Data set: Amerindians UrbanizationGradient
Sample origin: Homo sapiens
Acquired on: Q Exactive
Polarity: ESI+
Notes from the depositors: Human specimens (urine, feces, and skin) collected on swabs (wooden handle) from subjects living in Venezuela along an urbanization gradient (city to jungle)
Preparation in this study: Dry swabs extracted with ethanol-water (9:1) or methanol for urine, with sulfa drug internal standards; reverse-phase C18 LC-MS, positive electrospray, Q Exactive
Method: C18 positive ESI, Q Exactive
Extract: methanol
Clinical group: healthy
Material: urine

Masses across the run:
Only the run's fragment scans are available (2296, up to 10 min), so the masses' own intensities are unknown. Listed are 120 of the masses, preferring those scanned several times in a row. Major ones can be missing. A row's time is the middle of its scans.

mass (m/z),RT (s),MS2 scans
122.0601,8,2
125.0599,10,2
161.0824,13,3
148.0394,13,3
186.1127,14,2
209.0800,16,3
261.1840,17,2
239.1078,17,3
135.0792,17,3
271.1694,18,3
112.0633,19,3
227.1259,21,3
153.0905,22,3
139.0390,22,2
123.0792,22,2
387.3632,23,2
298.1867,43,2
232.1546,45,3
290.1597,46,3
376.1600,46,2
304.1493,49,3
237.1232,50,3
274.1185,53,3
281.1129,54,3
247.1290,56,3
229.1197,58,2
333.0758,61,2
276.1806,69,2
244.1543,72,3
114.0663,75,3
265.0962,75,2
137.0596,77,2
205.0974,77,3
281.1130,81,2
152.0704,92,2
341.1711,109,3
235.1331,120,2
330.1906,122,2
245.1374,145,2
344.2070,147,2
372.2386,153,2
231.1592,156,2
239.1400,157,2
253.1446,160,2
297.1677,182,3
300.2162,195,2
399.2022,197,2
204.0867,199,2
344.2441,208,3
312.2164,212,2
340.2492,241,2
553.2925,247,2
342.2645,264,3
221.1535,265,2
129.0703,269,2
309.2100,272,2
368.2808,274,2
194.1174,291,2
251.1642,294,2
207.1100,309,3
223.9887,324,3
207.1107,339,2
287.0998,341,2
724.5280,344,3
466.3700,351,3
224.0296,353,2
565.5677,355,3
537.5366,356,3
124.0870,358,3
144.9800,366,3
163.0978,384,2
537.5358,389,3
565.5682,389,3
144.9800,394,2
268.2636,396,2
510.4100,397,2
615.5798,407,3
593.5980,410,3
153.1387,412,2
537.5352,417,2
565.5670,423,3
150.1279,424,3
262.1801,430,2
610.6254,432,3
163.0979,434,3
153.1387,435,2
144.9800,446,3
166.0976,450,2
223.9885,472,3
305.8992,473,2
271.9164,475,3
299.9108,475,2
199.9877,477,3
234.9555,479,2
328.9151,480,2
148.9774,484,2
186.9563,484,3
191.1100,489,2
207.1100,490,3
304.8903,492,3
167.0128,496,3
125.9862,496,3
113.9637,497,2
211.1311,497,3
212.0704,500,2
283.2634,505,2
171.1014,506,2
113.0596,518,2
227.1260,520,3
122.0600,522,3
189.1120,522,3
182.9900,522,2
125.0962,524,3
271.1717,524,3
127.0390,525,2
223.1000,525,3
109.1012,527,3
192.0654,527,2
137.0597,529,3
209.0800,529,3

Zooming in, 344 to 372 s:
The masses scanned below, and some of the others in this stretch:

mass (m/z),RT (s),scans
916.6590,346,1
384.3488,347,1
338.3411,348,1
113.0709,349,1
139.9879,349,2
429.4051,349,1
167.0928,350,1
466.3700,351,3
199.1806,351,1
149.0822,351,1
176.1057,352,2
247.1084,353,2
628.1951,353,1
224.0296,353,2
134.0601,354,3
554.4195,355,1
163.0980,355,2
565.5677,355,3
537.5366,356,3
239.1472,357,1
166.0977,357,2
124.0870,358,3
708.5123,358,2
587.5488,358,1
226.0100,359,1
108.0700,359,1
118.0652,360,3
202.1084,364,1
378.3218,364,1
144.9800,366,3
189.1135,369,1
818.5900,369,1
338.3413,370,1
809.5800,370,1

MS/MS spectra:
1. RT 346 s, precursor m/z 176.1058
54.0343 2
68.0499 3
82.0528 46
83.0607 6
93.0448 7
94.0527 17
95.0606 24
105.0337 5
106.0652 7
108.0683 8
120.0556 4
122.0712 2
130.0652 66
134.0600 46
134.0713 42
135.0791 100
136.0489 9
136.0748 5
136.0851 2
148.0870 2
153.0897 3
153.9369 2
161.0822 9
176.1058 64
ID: Tentative composition C11H14NO+. The call may need more than this one scan.

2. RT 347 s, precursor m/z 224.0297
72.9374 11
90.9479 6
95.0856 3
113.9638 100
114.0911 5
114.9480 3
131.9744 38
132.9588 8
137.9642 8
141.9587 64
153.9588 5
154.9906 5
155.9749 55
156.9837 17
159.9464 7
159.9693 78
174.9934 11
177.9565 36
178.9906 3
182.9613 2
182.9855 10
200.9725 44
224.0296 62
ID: Likely inorganic or metal-containing ion. Estimated probability 0.80.

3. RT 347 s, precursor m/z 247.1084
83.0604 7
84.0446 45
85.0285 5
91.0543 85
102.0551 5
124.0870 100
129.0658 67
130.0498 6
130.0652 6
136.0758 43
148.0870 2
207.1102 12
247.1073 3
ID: Likely Antineoplaston A10, O=C1CCC(NC(=O)Cc2ccccc2)C(=O)N1 (C13H14N2O3, [M+H]+). Estimated probability 0.78. Likely class: Carboxylic acids and derivatives.
Structure candidates, most likely first:
- 78% Antineoplaston A10, O=C1CCC(NC(=O)Cc2ccccc2)C(=O)N1 as [M+H]+
- 14% Phenylacetylglutamine, NC(=O)CCC(NC(=O)Cc1ccccc1)C(=O)O as [M+H-H2O]+
- 8% not listed
Annotated peaks:
- 83.0604 = C4H7N2+ (loss of C9H8O3)
- 84.0446 = C4H6NO+ (loss of C9H9NO2)
- 85.0285 = C4H5O2+ (loss of C9H10N2O)
- 91.0543 = C7H7+ benzyl/tropylium
- 102.0551 = C4H8NO2+ (loss of C9H7NO)
- 129.0658 = C5H9N2O2+ (piece *NC1CCC(=O)NC1=O)
- 130.0498 = C5H8NO3+ (loss of C8H7N)
- 130.0652 = C9H8N+ (loss of C4H7NO3)
- 136.0758 = C8H10NO+ (piece *NC(=O)Cc1ccccc1)
- 247.1073 = C13H15N2O3+ precursor

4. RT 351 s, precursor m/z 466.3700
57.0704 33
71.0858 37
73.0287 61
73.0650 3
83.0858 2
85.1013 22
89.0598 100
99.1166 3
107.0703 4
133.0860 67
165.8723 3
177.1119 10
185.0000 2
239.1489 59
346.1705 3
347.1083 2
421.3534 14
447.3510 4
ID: Low-mass fragments fit 89.0598 C4H9O2+, 85.1013 C6H13+, 73.0287 C3H5O2+, 71.0858 C5H11+, 57.0704 C4H9+.

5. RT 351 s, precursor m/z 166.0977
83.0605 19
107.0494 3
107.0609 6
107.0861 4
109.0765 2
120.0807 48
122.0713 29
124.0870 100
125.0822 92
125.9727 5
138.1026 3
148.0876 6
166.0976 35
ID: C8H12N3O+; most likely C8H11N3O as [M+H]+. No structure assigned. Estimated probability 0.86.
Structure candidates for C8H11N3O [M+H]+, most likely first:
- 9% N-(2,5-dimethylpyrimidin-4-yl)acetamide, CC(=O)Nc1nc(C)ncc1C (in silico)
- 4% CC(=O)Nc1cnc(C)nc1C (in silico)
- 4% CC(=O)Nc1nc(C)cnc1C (in silico)
- 83% not listed
Annotated peaks:
- 83.0605 = C4H7N2+ (loss of C4H5NO)
- 107.0609 = C6H7N2+ (loss of C2H5NO)
- 122.0713 = C6H8N3+ (loss of C2H4O)
- 124.0870 = C6H10N3+ (loss of C2H2O)
- 148.0876 = C8H10N3+ (loss of H2O)
- 166.0976 = C8H12N3O+ precursor

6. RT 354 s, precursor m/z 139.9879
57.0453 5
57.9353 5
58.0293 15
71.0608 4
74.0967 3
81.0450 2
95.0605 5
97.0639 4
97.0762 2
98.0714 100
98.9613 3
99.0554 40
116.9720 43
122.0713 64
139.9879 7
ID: No annotation.

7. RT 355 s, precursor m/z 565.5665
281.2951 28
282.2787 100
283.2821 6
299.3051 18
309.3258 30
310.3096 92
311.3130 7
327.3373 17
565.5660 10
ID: Likely N-[2-(hexadecanoylamino)ethyl]octadecanamide, CCCCCCCCCCCCCCCCCC(=O)NCCNC(=O)CCCCCCCCCCCCCCC or a close isomer (C36H72N2O2, [M+H]+). Estimated probability 0.73.
Annotated peaks:
- 281.2951 = C18H37N2+
- 282.2787 = C18H36NO+
- 299.3051 = C18H39N2O+
- 309.3258 = C20H41N2+
- 310.3096 = C20H40NO+
- 327.3373 = C20H43N2O+
- 565.5660 = C36H73N2O2+ precursor

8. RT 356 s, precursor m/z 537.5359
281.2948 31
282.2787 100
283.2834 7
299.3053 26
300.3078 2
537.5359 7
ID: Tentatively N-[2-(hexadecanoylamino)ethyl]hexadecanamide, CCCCCCCCCCCCCCCC(=O)NCCNC(=O)CCCCCCCCCCCCCCC or a related isomer (C34H68N2O2, [M+H]+). Estimated probability 0.68. Likely class: Fatty Acyls.
Annotated peaks:
- 281.2948 = C18H37N2+
- 282.2787 = C18H36NO+
- 299.3053 = C18H39N2O+
- 537.5359 = C34H69N2O2+ precursor

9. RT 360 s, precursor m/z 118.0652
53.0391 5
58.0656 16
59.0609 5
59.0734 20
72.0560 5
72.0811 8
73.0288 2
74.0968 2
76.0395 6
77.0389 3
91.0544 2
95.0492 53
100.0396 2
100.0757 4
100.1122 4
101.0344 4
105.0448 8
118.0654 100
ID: Ion formula C8H8N+; adduct and structure open.

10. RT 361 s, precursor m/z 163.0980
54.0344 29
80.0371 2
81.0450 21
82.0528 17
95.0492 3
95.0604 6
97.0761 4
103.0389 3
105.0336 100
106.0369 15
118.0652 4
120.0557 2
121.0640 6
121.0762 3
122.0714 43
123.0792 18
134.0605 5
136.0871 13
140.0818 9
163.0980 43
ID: Ion formula C8H11N4+; adduct and structure open. Estimated probability 0.97.
Annotated peaks:
- 54.0344 = C3H4N+ (loss of C5H7N3)
- 81.0450 = C4H5N2+ (loss of C4H6N2)
- 95.0604 = C5H7N2+ (loss of C3H4N2)
- 122.0714 = C6H8N3+ (loss of C2H3N)
- 123.0792 = C6H9N3+•
- 136.0871 = C7H10N3+ (loss of HCN)
- 163.0980 = C8H11N4+ precursor

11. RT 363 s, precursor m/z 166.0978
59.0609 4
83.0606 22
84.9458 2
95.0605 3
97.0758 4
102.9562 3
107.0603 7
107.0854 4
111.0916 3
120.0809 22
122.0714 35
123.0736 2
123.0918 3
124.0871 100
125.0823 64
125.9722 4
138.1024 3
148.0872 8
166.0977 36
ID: C8H12N3O+; most likely C8H11N3O as [M+H]+. No structure assigned. Estimated probability 0.86.
Structure candidates for C8H11N3O [M+H]+, most likely first:
- 9% N-(2,5-dimethylpyrimidin-4-yl)acetamide, CC(=O)Nc1nc(C)ncc1C (in silico)
- 4% CC(=O)Nc1cnc(C)nc1C (in silico)
- 4% CC(=O)Nc1nc(C)cnc1C (in silico)
- 83% not listed
Annotated peaks:
- 83.0606 = C4H7N2+ (loss of C4H5NO)
- 107.0603 = C6H7N2+ (loss of C2H5NO)
- 122.0714 = C6H8N3+ (loss of C2H4O)
- 124.0871 = C6H10N3+ (loss of C2H2O)
- 148.0872 = C8H10N3+ (loss of H2O)
- 166.0977 = C8H12N3O+ precursor

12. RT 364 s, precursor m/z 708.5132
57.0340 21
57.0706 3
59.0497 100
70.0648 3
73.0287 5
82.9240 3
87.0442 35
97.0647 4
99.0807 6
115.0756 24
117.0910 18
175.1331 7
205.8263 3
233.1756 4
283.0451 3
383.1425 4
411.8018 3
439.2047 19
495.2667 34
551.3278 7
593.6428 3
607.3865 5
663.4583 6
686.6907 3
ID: Low-mass fragments fit 115.0756 C6H11O2+, 99.0807 C6H11O+, 87.0442 C4H7O2+, 73.0287 C3H5O2+, 59.0497 C3H7O+, 57.0340 C3H5O+.

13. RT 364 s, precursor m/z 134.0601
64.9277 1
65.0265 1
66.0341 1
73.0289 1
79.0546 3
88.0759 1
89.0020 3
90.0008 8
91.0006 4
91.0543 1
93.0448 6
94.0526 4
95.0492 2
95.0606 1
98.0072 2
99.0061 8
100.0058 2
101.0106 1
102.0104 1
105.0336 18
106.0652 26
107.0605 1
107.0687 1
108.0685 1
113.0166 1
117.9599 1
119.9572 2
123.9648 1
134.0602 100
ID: C8H8NO+; most likely C8H7NO as [M+H]+. No structure assigned. Estimated probability 0.72.
Structure candidates for C8H7NO [M+H]+, most likely first:
- 31% 2-Oxindole, O=C1Cc2ccccc2N1
- 10% Isoindolin-1-one, OC1=NCc2ccccc21
- 9% 3-hydroxyindole, Oc1c[nH]c2ccccc12
- 50% not listed
Annotated peaks:
- 79.0546 = C6H7+ (loss of C2HNO)
- 91.0543 = C7H7+ (loss of HNCO)
- 105.0336 = C7H5O+ (loss of CH3N)
- 106.0652 = C7H8N+ (loss of CO)
- 134.0602 = C8H8NO+ precursor

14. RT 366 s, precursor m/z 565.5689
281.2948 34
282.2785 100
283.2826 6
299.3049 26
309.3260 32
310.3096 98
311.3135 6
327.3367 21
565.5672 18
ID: Likely N-[2-(hexadecanoylamino)ethyl]octadecanamide, CCCCCCCCCCCCCCCCCC(=O)NCCNC(=O)CCCCCCCCCCCCCCC or a close isomer (C36H72N2O2, [M+H]+). Estimated probability 0.73. Likely class: Fatty Acyls.
Annotated peaks:
- 281.2948 = C18H37N2+
- 282.2785 = C18H36NO+
- 299.3049 = C18H39N2O+
- 309.3260 = C20H41N2+
- 310.3096 = C20H40NO+
- 327.3367 = C20H43N2O+
- 565.5672 = C36H73N2O2+ precursor

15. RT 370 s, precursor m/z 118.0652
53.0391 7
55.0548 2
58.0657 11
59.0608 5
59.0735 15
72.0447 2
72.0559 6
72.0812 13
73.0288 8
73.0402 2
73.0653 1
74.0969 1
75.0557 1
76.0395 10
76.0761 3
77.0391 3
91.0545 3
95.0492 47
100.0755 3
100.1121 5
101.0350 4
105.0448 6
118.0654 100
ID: Ion formula C8H8N+; adduct and structure open.

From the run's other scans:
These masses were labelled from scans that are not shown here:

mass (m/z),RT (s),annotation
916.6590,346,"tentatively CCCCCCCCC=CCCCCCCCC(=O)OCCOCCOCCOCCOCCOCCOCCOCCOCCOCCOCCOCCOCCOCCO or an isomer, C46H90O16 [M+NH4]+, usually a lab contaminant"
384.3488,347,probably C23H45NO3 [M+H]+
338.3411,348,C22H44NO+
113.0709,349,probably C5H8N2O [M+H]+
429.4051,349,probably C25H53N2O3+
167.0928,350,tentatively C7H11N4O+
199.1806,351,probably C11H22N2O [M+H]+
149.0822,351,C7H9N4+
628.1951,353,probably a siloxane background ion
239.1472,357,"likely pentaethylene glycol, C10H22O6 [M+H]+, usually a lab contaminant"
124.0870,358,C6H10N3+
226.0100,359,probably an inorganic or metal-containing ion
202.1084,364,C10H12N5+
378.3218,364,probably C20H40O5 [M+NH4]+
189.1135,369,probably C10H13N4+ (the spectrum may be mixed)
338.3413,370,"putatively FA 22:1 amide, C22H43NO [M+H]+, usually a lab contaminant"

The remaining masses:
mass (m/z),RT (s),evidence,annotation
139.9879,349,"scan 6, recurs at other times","unknown (perhaps background, or a peak's tail)"
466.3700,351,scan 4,unknown
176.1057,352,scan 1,tentatively C11H14NO+
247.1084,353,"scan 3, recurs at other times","likely Antineoplaston A10, C13H14N2O3 [M+H]+ (perhaps background, or a peak's tail)"
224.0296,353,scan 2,probably an inorganic or metal-containing ion
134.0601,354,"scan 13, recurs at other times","probably C8H7NO [M+H]+ (perhaps background, or a peak's tail)"
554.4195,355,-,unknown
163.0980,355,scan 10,C8H11N4+
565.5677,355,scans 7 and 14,"likely N-[2-(hexadecanoylamino)ethyl]octadecanamide or an isomer, C36H72N2O2 [M+H]+, usually a lab contaminant"
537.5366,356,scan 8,"tentatively N-[2-(hexadecanoylamino)ethyl]hexadecanamide or an isomer, C34H68N2O2 [M+H]+, usually a lab contaminant"
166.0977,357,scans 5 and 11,probably C8H11N3O [M+H]+
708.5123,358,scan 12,unknown
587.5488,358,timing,"probably [M+Na]+ of the molecule that gives 565.5677 (likely N-[2-(hexadecanoylamino)ethyl]octadecanamide or an isomer), usually a lab contaminant"
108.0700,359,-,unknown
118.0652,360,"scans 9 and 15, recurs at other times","probably C8H8N+ (perhaps background, or a peak's tail)"
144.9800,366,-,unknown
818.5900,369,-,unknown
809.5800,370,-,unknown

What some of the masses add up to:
- At 355 s, 2 masses probably come from one molecule, likely N-[2-(hexadecanoylamino)ethyl]octadecanamide or an isomer (C36H72N2O2), usually a lab contaminant: 565.5677 [M+H]+ and 587.5488 [M+Na]+.